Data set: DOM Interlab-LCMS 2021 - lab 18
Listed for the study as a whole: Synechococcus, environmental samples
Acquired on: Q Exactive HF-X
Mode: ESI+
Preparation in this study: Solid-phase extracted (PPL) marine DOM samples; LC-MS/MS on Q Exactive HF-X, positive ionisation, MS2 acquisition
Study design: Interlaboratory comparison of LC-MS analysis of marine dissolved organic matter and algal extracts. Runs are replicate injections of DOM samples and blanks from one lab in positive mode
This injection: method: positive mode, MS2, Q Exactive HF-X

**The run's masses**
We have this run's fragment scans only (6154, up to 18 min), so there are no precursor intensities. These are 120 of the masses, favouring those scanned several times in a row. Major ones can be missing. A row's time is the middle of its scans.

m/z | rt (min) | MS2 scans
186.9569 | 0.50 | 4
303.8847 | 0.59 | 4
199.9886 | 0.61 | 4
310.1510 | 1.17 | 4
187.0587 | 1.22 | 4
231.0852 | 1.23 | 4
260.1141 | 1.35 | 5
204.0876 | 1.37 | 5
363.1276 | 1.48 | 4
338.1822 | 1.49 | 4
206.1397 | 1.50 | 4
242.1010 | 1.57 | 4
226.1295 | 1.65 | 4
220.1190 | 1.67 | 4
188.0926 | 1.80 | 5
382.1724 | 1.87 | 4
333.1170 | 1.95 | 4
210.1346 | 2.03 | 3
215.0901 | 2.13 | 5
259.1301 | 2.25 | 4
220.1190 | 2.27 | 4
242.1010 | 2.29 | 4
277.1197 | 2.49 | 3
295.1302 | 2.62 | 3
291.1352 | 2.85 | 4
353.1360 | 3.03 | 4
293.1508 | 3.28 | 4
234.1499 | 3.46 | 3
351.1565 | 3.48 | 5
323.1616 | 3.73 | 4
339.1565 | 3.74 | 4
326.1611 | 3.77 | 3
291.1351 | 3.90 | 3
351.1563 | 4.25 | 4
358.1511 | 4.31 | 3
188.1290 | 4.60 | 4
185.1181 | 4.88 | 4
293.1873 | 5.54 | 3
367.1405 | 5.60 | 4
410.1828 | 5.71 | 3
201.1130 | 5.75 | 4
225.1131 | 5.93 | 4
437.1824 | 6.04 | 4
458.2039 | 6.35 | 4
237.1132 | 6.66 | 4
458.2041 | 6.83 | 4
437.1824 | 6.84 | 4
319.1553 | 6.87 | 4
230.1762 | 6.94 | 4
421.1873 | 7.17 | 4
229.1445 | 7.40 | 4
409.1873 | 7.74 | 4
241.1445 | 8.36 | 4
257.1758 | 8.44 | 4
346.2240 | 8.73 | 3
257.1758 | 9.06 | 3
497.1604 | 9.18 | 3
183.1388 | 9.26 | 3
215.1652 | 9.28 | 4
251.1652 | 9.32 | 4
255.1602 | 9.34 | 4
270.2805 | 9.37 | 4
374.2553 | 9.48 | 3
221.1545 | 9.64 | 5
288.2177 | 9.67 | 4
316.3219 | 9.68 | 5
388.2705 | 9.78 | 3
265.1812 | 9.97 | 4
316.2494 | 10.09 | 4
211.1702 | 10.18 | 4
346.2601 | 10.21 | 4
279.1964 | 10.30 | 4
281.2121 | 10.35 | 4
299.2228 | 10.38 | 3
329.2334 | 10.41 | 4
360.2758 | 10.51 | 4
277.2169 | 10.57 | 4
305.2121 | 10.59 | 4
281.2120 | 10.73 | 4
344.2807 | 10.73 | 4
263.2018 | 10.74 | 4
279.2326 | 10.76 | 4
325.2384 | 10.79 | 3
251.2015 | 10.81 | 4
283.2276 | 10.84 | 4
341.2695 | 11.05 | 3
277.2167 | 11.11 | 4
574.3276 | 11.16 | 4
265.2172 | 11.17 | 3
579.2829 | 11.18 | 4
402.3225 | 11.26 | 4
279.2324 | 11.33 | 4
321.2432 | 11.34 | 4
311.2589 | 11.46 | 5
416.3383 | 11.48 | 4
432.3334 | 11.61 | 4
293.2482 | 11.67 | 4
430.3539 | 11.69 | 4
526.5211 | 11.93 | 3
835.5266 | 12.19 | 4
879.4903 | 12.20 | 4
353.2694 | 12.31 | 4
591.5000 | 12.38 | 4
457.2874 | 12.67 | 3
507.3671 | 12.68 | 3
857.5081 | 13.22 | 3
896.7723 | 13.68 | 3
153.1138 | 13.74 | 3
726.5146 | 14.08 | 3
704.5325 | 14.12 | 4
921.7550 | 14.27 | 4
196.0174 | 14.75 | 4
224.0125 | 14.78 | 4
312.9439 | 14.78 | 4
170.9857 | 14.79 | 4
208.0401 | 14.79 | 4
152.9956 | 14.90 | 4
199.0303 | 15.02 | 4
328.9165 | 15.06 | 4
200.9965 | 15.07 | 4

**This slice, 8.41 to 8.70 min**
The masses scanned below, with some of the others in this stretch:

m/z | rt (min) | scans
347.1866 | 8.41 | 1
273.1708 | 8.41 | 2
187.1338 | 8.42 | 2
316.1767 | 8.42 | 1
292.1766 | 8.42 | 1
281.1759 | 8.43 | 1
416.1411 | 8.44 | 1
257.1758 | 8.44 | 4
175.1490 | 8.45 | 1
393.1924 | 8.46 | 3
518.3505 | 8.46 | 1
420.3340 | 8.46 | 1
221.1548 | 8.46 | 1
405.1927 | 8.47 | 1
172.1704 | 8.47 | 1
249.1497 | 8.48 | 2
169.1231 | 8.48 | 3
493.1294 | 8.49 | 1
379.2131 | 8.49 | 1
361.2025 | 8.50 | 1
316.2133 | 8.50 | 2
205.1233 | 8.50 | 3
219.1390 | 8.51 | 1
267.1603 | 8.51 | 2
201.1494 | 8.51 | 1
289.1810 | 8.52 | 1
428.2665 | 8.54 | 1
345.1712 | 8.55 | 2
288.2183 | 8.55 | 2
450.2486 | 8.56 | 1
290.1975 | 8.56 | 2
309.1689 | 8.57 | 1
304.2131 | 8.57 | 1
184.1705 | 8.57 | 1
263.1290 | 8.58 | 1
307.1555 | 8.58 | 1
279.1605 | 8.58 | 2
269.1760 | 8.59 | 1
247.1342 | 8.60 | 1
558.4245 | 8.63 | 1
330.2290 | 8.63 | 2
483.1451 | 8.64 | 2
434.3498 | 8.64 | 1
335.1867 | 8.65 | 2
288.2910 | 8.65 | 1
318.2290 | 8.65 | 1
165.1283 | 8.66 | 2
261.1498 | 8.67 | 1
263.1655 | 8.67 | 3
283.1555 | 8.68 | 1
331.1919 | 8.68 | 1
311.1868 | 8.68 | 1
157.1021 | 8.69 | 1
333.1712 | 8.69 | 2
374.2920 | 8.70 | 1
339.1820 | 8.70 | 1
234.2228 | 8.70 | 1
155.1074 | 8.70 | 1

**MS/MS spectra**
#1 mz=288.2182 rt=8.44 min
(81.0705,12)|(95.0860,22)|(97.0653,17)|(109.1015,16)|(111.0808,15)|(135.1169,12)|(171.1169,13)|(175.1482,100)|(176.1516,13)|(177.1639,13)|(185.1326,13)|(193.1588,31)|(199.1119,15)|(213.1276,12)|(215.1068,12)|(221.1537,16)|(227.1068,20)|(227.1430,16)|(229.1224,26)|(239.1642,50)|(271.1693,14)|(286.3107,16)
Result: C15H30NO4+; most likely C15H26O4 as [M+NH4]+. No structure assigned. (p = 0.99).
Assigned peaks: 239.1642 = C14H23O3+; 221.1537 = C14H21O2+; 193.1588 = C13H21O+; 185.1326 = C14H17+; 177.1639 = C13H21+; 175.1482 = C13H19+; 171.1169 = C13H15+; 135.1169 = C10H15+; 111.0808 = C7H11O+; 109.1015 = C8H13+; 97.0653 = C6H9O+; 95.0860 = C7H11+; 81.0705 = C6H9+

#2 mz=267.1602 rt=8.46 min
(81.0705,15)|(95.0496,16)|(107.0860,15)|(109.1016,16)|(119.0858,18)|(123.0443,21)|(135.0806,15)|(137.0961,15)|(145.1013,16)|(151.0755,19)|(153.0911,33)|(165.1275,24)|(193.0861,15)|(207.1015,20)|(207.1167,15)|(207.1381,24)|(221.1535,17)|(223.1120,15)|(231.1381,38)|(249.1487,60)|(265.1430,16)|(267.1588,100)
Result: Ion formula C15H23O4+; adduct and structure open. (p = 0.99).
Assigned peaks: 267.1588 = C15H23O4+ (precursor); 249.1487 = C15H21O3+ loss of H2O; 231.1381 = C15H19O2+ loss of 2 H2O; 221.1535 = C14H21O2+ loss of CH2O2; 207.1381 = C13H19O2+ loss of C2H4O2; 207.1015 = C12H15O3+ loss of C3H8O; 193.0861 = C11H13O3+ loss of C4H10O; 165.1275 = C11H17O+; 153.0911 = C9H13O2+; 151.0755 = C9H11O2+; 145.1013 = C11H13+; 137.0961 = C9H13O+; 135.0806 = C9H11O+; 123.0443 = C7H7O2+; 119.0858 = C9H11+; 109.1016 = C8H13+; 107.0860 = C8H11+; 95.0496 = C6H7O+; 81.0705 = C6H9+

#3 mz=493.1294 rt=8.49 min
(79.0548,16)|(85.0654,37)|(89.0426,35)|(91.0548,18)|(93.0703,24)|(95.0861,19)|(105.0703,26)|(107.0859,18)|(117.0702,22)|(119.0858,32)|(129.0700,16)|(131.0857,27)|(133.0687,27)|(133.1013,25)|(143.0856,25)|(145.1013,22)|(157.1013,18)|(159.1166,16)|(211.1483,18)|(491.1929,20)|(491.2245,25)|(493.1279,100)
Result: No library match. No formula scored well. By mass alone: 159.1166 C12H15+, 157.1013 C12H13+, 145.1013 C11H13+, 143.0856 C11H11+, 133.1013 C10H13+, 131.0857 C10H11+, 129.0700 C10H9+, 119.0858 C9H11+, 117.0702 C9H9+, 107.0859 C8H11+, 105.0703 C8H9+, 95.0861 C7H11+, 93.0703 C7H9+, 91.0548 C7H7+, 85.0654 C5H9O+, 79.0548 C6H7+.

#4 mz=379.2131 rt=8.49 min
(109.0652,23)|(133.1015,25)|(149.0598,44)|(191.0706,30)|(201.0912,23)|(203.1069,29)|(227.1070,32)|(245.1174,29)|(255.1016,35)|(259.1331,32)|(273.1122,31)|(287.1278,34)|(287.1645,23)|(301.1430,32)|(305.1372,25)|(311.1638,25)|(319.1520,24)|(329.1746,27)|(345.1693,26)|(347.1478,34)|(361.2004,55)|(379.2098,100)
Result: C21H31O6+; most likely C21H30O6 as [M+H]+. No structure assigned. (p = 0.77).
Assigned peaks: 379.2098 = C21H31O6+ (precursor); 361.2004 = C21H29O5+ loss of H2O; 345.1693 = C20H25O5+; 329.1746 = C20H25O4+; 311.1638 = C20H23O3+; 301.1430 = C18H21O4+; 287.1645 = C18H23O3+ loss of C3H8O3; 259.1331 = C16H19O3+; 245.1174 = C15H17O3+; 203.1069 = C13H15O2+; 201.0912 = C13H13O2+; 191.0706 = C11H11O3+; 149.0598 = C9H9O2+; 133.1015 = C10H13+; 109.0652 = C7H9O+

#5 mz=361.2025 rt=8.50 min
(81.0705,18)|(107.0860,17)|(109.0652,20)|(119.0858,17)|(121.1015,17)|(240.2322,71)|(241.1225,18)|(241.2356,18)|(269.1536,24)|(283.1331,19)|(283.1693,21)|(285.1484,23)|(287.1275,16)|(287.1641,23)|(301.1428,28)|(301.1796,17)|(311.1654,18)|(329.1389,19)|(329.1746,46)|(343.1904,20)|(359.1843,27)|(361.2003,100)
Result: Comes out with scan 4, and together they fit one molecule, C21H30O6, as [M+H]+ there and [M+H-H2O]+ here. So this ion is probably C21H29O5+.
Assigned peaks: 361.2003 = C21H29O5+ (precursor); 343.1904 = C21H27O4+ loss of H2O; 329.1746 = C20H25O4+ loss of CH4O; 311.1654 = C20H23O3+; 301.1796 = C19H25O3+ loss of C2H4O2; 301.1428 = C18H21O4+ loss of C3H8O; 287.1641 = C18H23O3+ loss of C3H6O2; 287.1275 = C17H19O4+ loss of C4H10O; 285.1484 = C18H21O3+ loss of C3H8O2; 283.1693 = C19H23O2+ loss of C2H6O3; 283.1331 = C18H19O3+; 269.1536 = C18H21O2+ loss of C3H8O3; 241.1225 = C16H17O2+; 119.0858 = C9H11+; 109.0652 = C7H9O+; 107.0860 = C8H11+; 81.0705 = C6H9+

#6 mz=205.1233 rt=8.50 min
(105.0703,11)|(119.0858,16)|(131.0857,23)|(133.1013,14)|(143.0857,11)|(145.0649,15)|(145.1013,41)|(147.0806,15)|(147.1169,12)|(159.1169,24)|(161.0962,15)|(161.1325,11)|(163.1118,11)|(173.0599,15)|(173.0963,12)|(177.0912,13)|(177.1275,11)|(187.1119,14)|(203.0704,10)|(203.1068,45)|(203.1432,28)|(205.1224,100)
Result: Ion formula C13H17O2+; adduct and structure open. (p = 0.99).
Assigned peaks: 205.1224 = C13H17O2+ (precursor); 187.1119 = C13H15O+ loss of H2O; 177.1275 = C12H17O+ loss of CO; 177.0912 = C11H13O2+ loss of C2H4; 173.0963 = C12H13O+ loss of CH4O; 163.1118 = C11H15O+ loss of C2H2O; 161.1325 = C12H17+ loss of CO2; 161.0962 = C11H13O+ loss of C2H4O; 159.1169 = C12H15+ loss of CH2O2; 147.1169 = C11H15+ loss of C2H2O2; 147.0806 = C10H11O+ loss of C3H6O; 145.1013 = C11H13+ loss of C2H4O2; 145.0649 = C10H9O+ loss of C3H8O; 143.0857 = C11H11+ loss of C2H6O2; 133.1013 = C10H13+ loss of C3H4O2; 131.0857 = C10H11+ loss of C3H6O2; 119.0858 = C9H11+ loss of C4H6O2; 105.0703 = C8H9+

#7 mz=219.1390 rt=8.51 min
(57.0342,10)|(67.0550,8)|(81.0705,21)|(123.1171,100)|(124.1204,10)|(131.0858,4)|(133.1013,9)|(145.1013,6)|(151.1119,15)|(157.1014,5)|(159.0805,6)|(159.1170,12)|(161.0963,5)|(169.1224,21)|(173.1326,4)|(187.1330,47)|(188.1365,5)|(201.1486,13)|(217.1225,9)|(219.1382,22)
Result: Ion formula C14H19O2+; adduct and structure open. (p = 1.00).
Assigned peaks: 219.1382 = C14H19O2+ (precursor); 173.1326 = C13H17+ loss of CH2O2; 169.1224 = C10H17O2+ loss of C4H2; 161.0963 = C11H13O+ loss of C3H6O; 159.1170 = C12H15+ loss of C2H4O2; 159.0805 = C11H11O+ loss of C3H8O; 157.1014 = C12H13+ loss of C2H6O2; 151.1119 = C10H15O+ loss of C4H4O; 145.1013 = C11H13+ loss of C3H6O2; 133.1013 = C10H13+ loss of C4H6O2; 131.0858 = C10H11+ loss of C4H8O2; 123.1171 = C9H15+ loss of C5H4O2; 81.0705 = C6H9+; 67.0550 = C5H7+; 57.0342 = C3H5O+

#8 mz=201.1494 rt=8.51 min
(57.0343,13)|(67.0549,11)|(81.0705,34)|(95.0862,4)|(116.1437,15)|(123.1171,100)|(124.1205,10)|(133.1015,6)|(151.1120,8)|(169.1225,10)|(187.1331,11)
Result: C11H21O3+; most likely C11H20O3 as [M+H]+. No structure assigned. (p = 0.93).
Assigned peaks: 187.1331 = C10H19O3+ loss of CH2; 169.1225 = C10H17O2+ loss of CH4O; 151.1120 = C10H15O+; 133.1015 = C10H13+; 123.1171 = C9H15+ loss of C2H6O3; 95.0862 = C7H11+; 81.0705 = C6H9+; 67.0549 = C5H7+; 57.0343 = C3H5O+

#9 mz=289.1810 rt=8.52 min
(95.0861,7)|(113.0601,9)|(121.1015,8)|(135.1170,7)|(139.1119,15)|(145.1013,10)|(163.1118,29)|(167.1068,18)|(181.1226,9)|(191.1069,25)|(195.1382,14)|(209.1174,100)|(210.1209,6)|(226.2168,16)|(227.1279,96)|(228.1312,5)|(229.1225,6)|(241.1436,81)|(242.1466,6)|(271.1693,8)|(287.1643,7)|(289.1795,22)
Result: Ion formula C18H25O3+; adduct and structure open. (p = 0.92).
Assigned peaks: 289.1795 = C18H25O3+ (precursor); 271.1693 = C18H23O2+ loss of H2O; 229.1225 = C15H17O2+ loss of C3H8O; 209.1174 = C12H17O3+ loss of C6H8; 195.1382 = C12H19O2+ loss of C6H6O; 191.1069 = C12H15O2+ loss of C6H10O; 181.1226 = C11H17O2+; 167.1068 = C10H15O2+; 163.1118 = C11H15O+; 145.1013 = C11H13+; 139.1119 = C9H15O+; 135.1170 = C10H15+; 113.0601 = C6H9O2+; 95.0861 = C7H11+

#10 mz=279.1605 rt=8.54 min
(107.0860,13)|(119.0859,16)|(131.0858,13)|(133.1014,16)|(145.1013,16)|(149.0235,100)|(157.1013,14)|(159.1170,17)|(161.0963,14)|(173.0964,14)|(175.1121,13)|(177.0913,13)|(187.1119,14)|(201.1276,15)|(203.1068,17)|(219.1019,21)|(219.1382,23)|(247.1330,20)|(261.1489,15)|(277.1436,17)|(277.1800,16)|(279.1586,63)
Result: C16H23O4+; most likely C16H22O4 as [M+H]+. No structure assigned. (p = 1.00).
Assigned peaks: 279.1586 = C16H23O4+ (precursor); 261.1489 = C16H21O3+ loss of H2O; 247.1330 = C15H19O3+ loss of CH4O; 219.1382 = C14H19O2+ loss of C2H4O2; 219.1019 = C13H15O3+ loss of C3H8O; 203.1068 = C13H15O2+ loss of C3H8O2; 201.1276 = C14H17O+ loss of C2H6O3; 187.1119 = C13H15O+ loss of C3H8O3; 177.0913 = C11H13O2+; 175.1121 = C12H15O+; 173.0964 = C12H13O+; 161.0963 = C11H13O+; 159.1170 = C12H15+; 157.1013 = C12H13+; 149.0235 = C8H5O3+; 145.1013 = C11H13+; 133.1014 = C10H13+; 131.0858 = C10H11+; 119.0859 = C9H11+; 107.0860 = C8H11+
Candidates for C16H22O4 [M+H]+, with the chance of each: Dibutyl phthalate, CCCCOC(=O)c1ccccc1C(=O)OCCCC, p=16%; CC(=O)OCc1c(C)c(C)c(C)c(COC(C)=O)c1C, p=6%; not listed, p=78%

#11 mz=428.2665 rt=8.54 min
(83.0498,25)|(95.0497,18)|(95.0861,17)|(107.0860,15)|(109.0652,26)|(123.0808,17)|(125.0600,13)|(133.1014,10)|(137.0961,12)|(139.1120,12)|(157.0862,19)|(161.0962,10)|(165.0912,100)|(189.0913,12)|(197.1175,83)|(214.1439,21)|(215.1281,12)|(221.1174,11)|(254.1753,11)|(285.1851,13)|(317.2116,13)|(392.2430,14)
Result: C22H38NO7+; most likely C22H37NO7 as [M+H]+. No structure assigned. (p = 0.89).
Assigned peaks: 392.2430 = C22H34NO5+ loss of 2 H2O; 317.2116 = C20H29O3+; 285.1851 = C19H25O2+; 254.1753 = C14H24NO3+; 221.1174 = C13H17O3+; 215.1281 = C11H19O4+; 214.1439 = C11H20NO3+; 197.1175 = C11H17O3+; 189.0913 = C12H13O2+; 165.0912 = C10H13O2+; 161.0962 = C11H13O+; 157.0862 = C8H13O3+; 139.1120 = C9H15O+; 137.0961 = C9H13O+; 133.1014 = C10H13+; 125.0600 = C7H9O2+; 123.0808 = C8H11O+; 109.0652 = C7H9O+; 107.0860 = C8H11+; 95.0861 = C7H11+; 95.0497 = C6H7O+; 83.0498 = C5H7O+

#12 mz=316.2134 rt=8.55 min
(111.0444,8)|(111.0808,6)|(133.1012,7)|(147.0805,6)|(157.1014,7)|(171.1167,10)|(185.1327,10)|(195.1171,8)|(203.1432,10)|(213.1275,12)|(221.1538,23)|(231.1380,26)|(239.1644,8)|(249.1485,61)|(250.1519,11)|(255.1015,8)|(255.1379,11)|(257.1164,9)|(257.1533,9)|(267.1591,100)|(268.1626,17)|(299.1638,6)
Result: C16H30NO5+; most likely C16H26O5 as [M+NH4]+. No structure assigned. (p = 0.98).
Assigned peaks: 267.1591 = C15H23O4+; 249.1485 = C15H21O3+; 239.1644 = C14H23O3+ loss of C2H7NO2; 231.1380 = C15H19O2+; 221.1538 = C14H21O2+; 213.1275 = C15H17O+; 203.1432 = C14H19O+; 185.1327 = C14H17+; 171.1167 = C13H15+; 157.1014 = C12H13+; 147.0805 = C10H11O+; 133.1012 = C10H13+; 111.0808 = C7H11O+; 111.0444 = C6H7O2+

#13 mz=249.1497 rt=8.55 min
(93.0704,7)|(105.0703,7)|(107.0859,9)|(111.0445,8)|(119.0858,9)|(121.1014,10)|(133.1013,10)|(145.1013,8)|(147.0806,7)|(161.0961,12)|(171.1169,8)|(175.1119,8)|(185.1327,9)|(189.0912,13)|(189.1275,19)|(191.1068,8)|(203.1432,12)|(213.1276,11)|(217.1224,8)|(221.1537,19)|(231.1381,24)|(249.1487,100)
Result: Ion formula C15H21O3+; adduct and structure open. (p = 1.00).
Assigned peaks: 249.1487 = C15H21O3+ (precursor); 231.1381 = C15H19O2+ loss of H2O; 221.1537 = C14H21O2+ loss of CO; 217.1224 = C14H17O2+ loss of CH4O; 213.1276 = C15H17O+ loss of 2 H2O; 203.1432 = C14H19O+ loss of CH2O2; 191.1068 = C12H15O2+ loss of C3H6O; 189.1275 = C13H17O+ loss of C2H4O2; 189.0912 = C12H13O2+ loss of C3H8O; 185.1327 = C14H17+ loss of CH2O2 + H2O; 175.1119 = C12H15O+ loss of C3H6O2; 171.1169 = C13H15+ loss of C2H6O3; 161.0961 = C11H13O+ loss of C4H8O2; 147.0806 = C10H11O+; 145.1013 = C11H13+; 133.1013 = C10H13+; 119.0858 = C9H11+; 111.0445 = C6H7O2+; 107.0859 = C8H11+; 105.0703 = C8H9+; 93.0704 = C7H9+

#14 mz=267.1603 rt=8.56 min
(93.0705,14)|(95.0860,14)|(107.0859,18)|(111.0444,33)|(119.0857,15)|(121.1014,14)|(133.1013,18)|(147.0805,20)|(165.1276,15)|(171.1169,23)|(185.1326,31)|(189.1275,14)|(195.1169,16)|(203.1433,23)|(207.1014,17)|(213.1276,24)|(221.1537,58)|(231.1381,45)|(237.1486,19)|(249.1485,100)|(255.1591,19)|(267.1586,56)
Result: Ion formula C15H23O4+; adduct and structure open. (p = 0.99).
Assigned peaks: 267.1586 = C15H23O4+ (precursor); 249.1485 = C15H21O3+ loss of H2O; 237.1486 = C14H21O3+ loss of CH2O; 231.1381 = C15H19O2+ loss of 2 H2O; 221.1537 = C14H21O2+ loss of CH2O2; 213.1276 = C15H17O+ loss of 3 H2O; 207.1014 = C12H15O3+ loss of C3H8O; 203.1433 = C14H19O+ loss of CH2O2 + H2O; 195.1169 = C15H15+; 189.1275 = C13H17O+ loss of C2H6O3; 185.1326 = C14H17+; 171.1169 = C13H15+; 165.1276 = C11H17O+; 147.0805 = C10H11O+; 133.1013 = C10H13+; 119.0857 = C9H11+; 111.0444 = C6H7O2+; 107.0859 = C8H11+; 95.0860 = C7H11+; 93.0705 = C7H9+

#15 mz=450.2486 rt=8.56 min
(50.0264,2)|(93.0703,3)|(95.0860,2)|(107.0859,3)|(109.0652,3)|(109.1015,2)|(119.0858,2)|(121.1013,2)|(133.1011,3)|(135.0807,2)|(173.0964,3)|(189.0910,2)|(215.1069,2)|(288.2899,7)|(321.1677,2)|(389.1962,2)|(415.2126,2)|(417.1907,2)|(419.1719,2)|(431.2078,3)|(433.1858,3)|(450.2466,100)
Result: Comes out with scan 11, and together they fit one molecule, C22H37NO7, as [M+H]+ there and [M+Na]+ here. The ion is then C22H37NNaO7+.
Assigned peaks: 450.2466 = C22H37NNaO7+ (precursor); 389.1962 = C20H30NaO6+ loss of C2H7NO; 321.1677 = C16H26NaO5+; 215.1069 = C14H15O2+; 189.0910 = C12H13O2+; 173.0964 = C12H13O+; 135.0807 = C9H11O+; 133.1011 = C10H13+; 119.0858 = C9H11+; 109.1015 = C8H13+; 109.0652 = C7H9O+; 107.0859 = C8H11+; 95.0860 = C7H11+; 93.0703 = C7H9+

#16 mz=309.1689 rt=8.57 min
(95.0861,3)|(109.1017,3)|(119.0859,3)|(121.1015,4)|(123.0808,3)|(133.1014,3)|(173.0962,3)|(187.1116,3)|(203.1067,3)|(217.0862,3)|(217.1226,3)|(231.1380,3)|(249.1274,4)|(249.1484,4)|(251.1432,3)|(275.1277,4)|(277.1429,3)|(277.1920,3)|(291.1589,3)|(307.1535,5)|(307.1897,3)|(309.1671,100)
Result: Ion formula probably C15H26NaO5+. (p = 0.54).
Assigned peaks: 309.1671 = C15H26NaO5+ (precursor); 291.1589 = C15H24NaO4+ loss of H2O; 277.1429 = C14H22NaO4+ loss of CH4O; 249.1484 = C15H21O3+; 231.1380 = C15H19O2+; 217.1226 = C14H17O2+; 203.1067 = C13H15O2+; 187.1116 = C13H15O+; 173.0962 = C12H13O+; 133.1014 = C10H13+; 123.0808 = C8H11O+; 119.0859 = C9H11+; 109.1017 = C8H13+; 95.0861 = C7H11+

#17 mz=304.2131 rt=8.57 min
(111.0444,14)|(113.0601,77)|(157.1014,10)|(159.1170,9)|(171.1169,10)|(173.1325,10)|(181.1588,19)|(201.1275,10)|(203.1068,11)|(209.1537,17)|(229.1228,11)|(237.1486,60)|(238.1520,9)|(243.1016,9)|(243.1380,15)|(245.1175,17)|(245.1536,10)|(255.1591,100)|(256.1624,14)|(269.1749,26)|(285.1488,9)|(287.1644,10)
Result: C15H30NO5+; most likely C15H26O5 as [M+NH4]+. No structure assigned. (p = 0.85).
Assigned peaks: 269.1749 = C15H25O4+ loss of H2O + NH3; 255.1591 = C14H23O4+; 237.1486 = C14H21O3+; 209.1537 = C13H21O2+; 201.1275 = C14H17O+; 181.1588 = C12H21O+; 173.1325 = C13H17+; 171.1169 = C13H15+; 159.1170 = C12H15+; 157.1014 = C12H13+; 113.0601 = C6H9O2+; 111.0444 = C6H7O2+

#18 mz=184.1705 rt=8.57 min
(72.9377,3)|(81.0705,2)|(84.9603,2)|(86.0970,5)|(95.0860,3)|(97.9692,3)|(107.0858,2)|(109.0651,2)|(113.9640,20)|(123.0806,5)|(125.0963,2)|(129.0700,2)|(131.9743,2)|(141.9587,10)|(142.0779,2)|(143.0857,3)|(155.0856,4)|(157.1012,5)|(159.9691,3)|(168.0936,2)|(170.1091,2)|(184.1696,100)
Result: Ion formula C11H22NO+; adduct and structure open.

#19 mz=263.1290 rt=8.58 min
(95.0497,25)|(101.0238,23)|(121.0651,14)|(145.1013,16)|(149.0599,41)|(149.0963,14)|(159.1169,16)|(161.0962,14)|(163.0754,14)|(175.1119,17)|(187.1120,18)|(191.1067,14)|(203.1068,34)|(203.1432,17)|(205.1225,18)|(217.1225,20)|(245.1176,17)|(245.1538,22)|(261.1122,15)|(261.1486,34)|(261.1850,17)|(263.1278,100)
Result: Ion formula C15H19O4+; adduct and structure open. (p = 1.00).
Assigned peaks: 263.1278 = C15H19O4+ (precursor); 245.1176 = C15H17O3+ loss of H2O; 217.1225 = C14H17O2+ loss of CH2O2; 205.1225 = C13H17O2+ loss of C2H2O2; 203.1068 = C13H15O2+ loss of C2H4O2; 191.1067 = C12H15O2+ loss of C3H4O2; 187.1120 = C13H15O+ loss of C2H4O3; 175.1119 = C12H15O+ loss of C3H4O3; 163.0754 = C10H11O2+; 161.0962 = C11H13O+; 159.1169 = C12H15+; 149.0963 = C10H13O+; 149.0599 = C9H9O2+; 145.1013 = C11H13+; 121.0651 = C8H9O+; 101.0238 = C4H5O3+; 95.0497 = C6H7O+

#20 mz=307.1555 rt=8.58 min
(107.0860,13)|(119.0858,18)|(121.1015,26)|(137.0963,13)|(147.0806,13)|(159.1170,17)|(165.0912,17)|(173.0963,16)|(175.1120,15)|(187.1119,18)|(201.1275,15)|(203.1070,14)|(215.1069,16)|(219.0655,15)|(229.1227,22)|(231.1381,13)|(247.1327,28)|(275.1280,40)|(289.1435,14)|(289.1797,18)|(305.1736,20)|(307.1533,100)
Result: Ion formula C17H23O5+; adduct and structure open. (p = 1.00).
Assigned peaks: 307.1533 = C17H23O5+ (precursor); 289.1435 = C17H21O4+ loss of H2O; 275.1280 = C16H19O4+ loss of CH4O; 247.1327 = C15H19O3+ loss of C2H4O2; 231.1381 = C15H19O2+ loss of C2H4O3; 229.1227 = C15H17O2+ loss of C2H6O3; 219.0655 = C12H11O4+ loss of C5H12O; 215.1069 = C14H15O2+ loss of C3H8O3; 203.1070 = C13H15O2+; 201.1275 = C14H17O+; 187.1119 = C13H15O+; 175.1120 = C12H15O+; 173.0963 = C12H13O+; 165.0912 = C10H13O2+; 159.1170 = C12H15+; 147.0806 = C10H11O+; 137.0963 = C9H13O+; 119.0858 = C9H11+; 107.0860 = C8H11+

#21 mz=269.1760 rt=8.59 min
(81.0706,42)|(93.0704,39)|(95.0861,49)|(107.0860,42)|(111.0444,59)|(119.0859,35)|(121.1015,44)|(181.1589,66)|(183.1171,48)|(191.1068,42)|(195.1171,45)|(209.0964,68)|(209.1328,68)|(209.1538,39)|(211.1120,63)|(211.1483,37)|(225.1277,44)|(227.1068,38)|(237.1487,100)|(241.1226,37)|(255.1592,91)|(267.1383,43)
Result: Ion formula C15H25O4+; adduct and structure open. (p = 0.97).
Assigned peaks: 255.1592 = C14H23O4+ loss of CH2; 237.1487 = C14H21O3+ loss of CH4O; 209.1538 = C13H21O2+ loss of C2H4O2; 191.1068 = C12H15O2+; 183.1171 = C14H15+; 181.1589 = C12H21O+ loss of C3H4O3; 119.0859 = C9H11+; 111.0444 = C6H7O2+; 107.0860 = C8H11+; 95.0861 = C7H11+; 93.0704 = C7H9+; 81.0706 = C6H9+
Candidates for C15H24O4 [M+H]+, with the chance of each: Deoxydihydro-artemisinin, CC1CCC2C(C)C(O)OC3OC4(C)CCC1C32O4, p=10%; not listed, p=90%

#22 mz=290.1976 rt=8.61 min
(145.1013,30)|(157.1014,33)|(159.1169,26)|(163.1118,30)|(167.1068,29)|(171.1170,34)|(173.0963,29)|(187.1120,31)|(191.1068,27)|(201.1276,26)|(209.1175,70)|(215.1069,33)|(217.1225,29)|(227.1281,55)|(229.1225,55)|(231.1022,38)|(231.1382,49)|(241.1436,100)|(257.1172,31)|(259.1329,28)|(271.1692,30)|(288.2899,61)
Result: Ion formula probably C14H28NO5+. (p = 0.68).
Assigned peaks: 241.1436 = C13H21O4+; 227.1281 = C12H19O4+; 209.1175 = C12H17O3+; 201.1276 = C14H17O+; 191.1068 = C12H15O2+; 187.1120 = C13H15O+; 173.0963 = C12H13O+; 171.1170 = C13H15+; 163.1118 = C11H15O+; 159.1169 = C12H15+; 157.1014 = C12H13+; 145.1013 = C11H13+

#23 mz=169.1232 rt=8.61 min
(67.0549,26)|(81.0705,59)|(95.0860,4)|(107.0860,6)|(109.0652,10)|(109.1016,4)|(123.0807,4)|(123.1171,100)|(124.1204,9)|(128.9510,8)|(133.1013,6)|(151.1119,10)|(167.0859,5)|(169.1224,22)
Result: C10H17O2+; most likely C10H16O2 as [M+H]+. No structure assigned. (p = 0.75).
Assigned peaks: 169.1224 = C10H17O2+ (precursor); 151.1119 = C10H15O+ loss of H2O; 133.1013 = C10H13+ loss of 2 H2O; 123.1171 = C9H15+ loss of CH2O2; 123.0807 = C8H11O+ loss of C2H6O; 109.1016 = C8H13+ loss of C2H4O2; 109.0652 = C7H9O+ loss of C3H8O; 107.0860 = C8H11+ loss of C2H6O2; 95.0860 = C7H11+ loss of C3H6O2; 81.0705 = C6H9+ loss of C4H8O2; 67.0549 = C5H7+
Candidates for C10H16O2 [M+H]+, with the chance of each: Chrysanthemic acid, CC(C)=CC1C(C(=O)O)C1(C)C, p=9%; CC1COC(=O)C2C(C)CCC12, p=7%; not listed, p=84%

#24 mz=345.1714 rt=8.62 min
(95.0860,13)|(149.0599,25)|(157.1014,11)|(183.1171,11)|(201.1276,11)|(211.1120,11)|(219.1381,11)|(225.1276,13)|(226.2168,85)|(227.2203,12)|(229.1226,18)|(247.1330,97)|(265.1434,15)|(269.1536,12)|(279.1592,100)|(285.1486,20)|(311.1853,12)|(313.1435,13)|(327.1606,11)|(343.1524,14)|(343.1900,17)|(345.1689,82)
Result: Ion formula C20H25O5+; adduct and structure open. (p = 0.99).
Assigned peaks: 345.1689 = C20H25O5+ (precursor); 327.1606 = C20H23O4+ loss of H2O; 313.1435 = C19H21O4+ loss of CH4O; 285.1486 = C18H21O3+ loss of C2H4O2; 279.1592 = C16H23O4+ loss of C4H2O; 269.1536 = C18H21O2+ loss of C2H4O3; 265.1434 = C15H21O4+ loss of C5H4O; 247.1330 = C15H19O3+ loss of C5H6O2; 229.1226 = C15H17O2+; 225.1276 = C16H17O+; 219.1381 = C14H19O2+; 211.1120 = C15H15O+; 201.1276 = C14H17O+; 183.1171 = C14H15+; 157.1014 = C12H13+; 149.0599 = C9H9O2+; 95.0860 = C7H11+

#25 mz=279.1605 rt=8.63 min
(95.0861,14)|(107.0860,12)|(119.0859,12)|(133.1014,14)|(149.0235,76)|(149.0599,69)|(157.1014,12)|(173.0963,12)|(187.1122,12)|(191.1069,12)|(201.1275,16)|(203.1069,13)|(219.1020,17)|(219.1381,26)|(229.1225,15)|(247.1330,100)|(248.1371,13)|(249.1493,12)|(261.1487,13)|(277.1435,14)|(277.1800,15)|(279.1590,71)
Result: Ion formula C16H23O4+; adduct and structure open. (p = 1.00).
Assigned peaks: 279.1590 = C16H23O4+ (precursor); 261.1487 = C16H21O3+ loss of H2O; 249.1493 = C15H21O3+ loss of CH2O; 247.1330 = C15H19O3+ loss of CH4O; 229.1225 = C15H17O2+; 219.1381 = C14H19O2+ loss of C2H4O2; 219.1020 = C13H15O3+ loss of C3H8O; 203.1069 = C13H15O2+ loss of C3H8O2; 201.1275 = C14H17O+ loss of C2H6O3; 191.1069 = C12H15O2+ loss of C4H8O2; 187.1122 = C13H15O+ loss of C3H8O3; 173.0963 = C12H13O+; 157.1014 = C12H13+; 149.0599 = C9H9O2+; 149.0235 = C8H5O3+; 133.1014 = C10H13+; 119.0859 = C9H11+; 107.0860 = C8H11+; 95.0861 = C7H11+

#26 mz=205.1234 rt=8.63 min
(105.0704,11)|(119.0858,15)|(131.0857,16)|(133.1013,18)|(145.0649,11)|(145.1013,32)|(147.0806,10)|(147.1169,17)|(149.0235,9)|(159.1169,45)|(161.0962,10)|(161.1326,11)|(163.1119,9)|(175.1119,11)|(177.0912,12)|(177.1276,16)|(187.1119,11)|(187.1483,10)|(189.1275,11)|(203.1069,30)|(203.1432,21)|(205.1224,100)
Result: Ion formula C13H17O2+; adduct and structure open. (p = 0.99).
Assigned peaks: 205.1224 = C13H17O2+ (precursor); 187.1119 = C13H15O+ loss of H2O; 177.1276 = C12H17O+ loss of CO; 177.0912 = C11H13O2+ loss of C2H4; 175.1119 = C12H15O+ loss of CH2O; 163.1119 = C11H15O+ loss of C2H2O; 161.1326 = C12H17+ loss of CO2; 161.0962 = C11H13O+ loss of C2H4O; 159.1169 = C12H15+ loss of CH2O2; 147.1169 = C11H15+ loss of C2H2O2; 147.0806 = C10H11O+ loss of C3H6O; 145.1013 = C11H13+ loss of C2H4O2; 145.0649 = C10H9O+ loss of C3H8O; 133.1013 = C10H13+ loss of C3H4O2; 131.0857 = C10H11+ loss of C3H6O2; 119.0858 = C9H11+ loss of C4H6O2; 105.0704 = C8H9+

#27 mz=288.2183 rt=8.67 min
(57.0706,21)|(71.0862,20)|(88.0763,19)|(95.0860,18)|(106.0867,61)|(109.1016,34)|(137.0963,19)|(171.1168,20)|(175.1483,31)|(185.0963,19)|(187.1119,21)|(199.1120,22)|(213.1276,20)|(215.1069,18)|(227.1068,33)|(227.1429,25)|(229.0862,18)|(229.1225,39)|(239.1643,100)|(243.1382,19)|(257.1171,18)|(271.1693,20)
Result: Ion formula C15H30NO4+; adduct and structure open. (p = 0.98).
Assigned peaks: 239.1643 = C14H23O3+; 175.1483 = C13H19+; 171.1168 = C13H15+; 137.0963 = C9H13O+; 109.1016 = C8H13+; 95.0860 = C7H11+; 71.0862 = C5H11+; 57.0706 = C4H9+

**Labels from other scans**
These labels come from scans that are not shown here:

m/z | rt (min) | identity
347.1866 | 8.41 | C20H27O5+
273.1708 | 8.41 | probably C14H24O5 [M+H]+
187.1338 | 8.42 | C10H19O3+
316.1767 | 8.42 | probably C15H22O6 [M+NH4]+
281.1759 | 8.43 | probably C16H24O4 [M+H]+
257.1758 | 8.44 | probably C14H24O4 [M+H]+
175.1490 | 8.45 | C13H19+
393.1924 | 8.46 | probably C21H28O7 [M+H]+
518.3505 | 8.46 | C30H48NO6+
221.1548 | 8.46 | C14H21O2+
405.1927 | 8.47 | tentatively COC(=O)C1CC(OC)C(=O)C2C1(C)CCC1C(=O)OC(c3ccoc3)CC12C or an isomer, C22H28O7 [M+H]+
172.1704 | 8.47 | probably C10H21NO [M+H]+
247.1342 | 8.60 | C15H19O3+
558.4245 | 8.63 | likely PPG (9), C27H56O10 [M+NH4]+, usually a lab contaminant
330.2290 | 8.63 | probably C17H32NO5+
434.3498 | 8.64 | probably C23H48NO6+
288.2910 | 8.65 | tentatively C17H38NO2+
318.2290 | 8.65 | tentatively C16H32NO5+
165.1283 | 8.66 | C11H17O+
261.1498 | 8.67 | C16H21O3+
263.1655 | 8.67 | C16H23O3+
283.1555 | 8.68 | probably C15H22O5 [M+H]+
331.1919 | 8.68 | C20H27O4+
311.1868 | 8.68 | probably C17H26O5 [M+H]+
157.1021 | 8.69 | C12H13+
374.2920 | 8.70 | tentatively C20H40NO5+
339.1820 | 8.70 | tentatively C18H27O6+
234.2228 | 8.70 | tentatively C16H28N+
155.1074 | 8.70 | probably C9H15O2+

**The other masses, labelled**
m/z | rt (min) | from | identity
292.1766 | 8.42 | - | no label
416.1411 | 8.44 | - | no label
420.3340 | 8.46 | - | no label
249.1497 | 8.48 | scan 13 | C15H21O3+
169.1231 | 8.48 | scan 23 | probably C10H16O2 [M+H]+
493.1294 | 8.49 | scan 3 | no label
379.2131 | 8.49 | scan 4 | probably C21H30O6 [M+H]+
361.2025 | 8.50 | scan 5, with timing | probably [M+H-H2O]+ of the molecule that gives 379.2131 (C21H30O6)
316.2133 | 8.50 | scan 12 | probably C16H26O5 [M+NH4]+
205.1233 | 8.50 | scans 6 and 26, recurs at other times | C13H17O2+ (perhaps background, or a peak's tail)
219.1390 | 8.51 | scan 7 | C14H19O2+
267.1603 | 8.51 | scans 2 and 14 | C15H23O4+
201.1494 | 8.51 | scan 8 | probably C11H20O3 [M+H]+
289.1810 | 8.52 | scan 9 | C18H25O3+
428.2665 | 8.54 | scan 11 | probably C22H37NO7 [M+H]+
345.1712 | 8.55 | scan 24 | C20H25O5+
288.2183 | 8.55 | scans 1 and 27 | probably C15H26O4 [M+NH4]+
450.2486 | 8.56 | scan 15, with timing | probably [M+Na]+ of the molecule that gives 428.2665 (C22H37NO7)
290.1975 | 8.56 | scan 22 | tentatively C14H28NO5+
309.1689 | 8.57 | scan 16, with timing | probably [M+Na]+ of the molecule that gives 304.2131 (C15H26O5)
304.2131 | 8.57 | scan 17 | probably C15H26O5 [M+NH4]+
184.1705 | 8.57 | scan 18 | probably C11H22NO+
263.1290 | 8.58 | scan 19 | C15H19O4+
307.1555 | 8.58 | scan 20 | C17H23O5+
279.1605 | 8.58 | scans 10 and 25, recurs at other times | probably C16H22O4 [M+H]+ (perhaps background, or a peak's tail)
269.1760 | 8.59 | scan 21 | C15H25O4+
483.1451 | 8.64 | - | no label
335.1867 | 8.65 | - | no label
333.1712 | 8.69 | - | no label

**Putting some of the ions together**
- At 8.49 min, 2 masses probably come from one molecule, C21H30O6: 379.2131 [M+H]+ and 361.2025 [M+H-H2O]+.
- At 8.54 min, 2 masses probably come from one molecule, C22H37NO7: 428.2665 [M+H]+ and 450.2486 [M+Na]+.
- At 8.57 min, 2 masses probably come from one molecule, C15H26O5: 304.2131 [M+NH4]+ and 309.1689 [M+Na]+.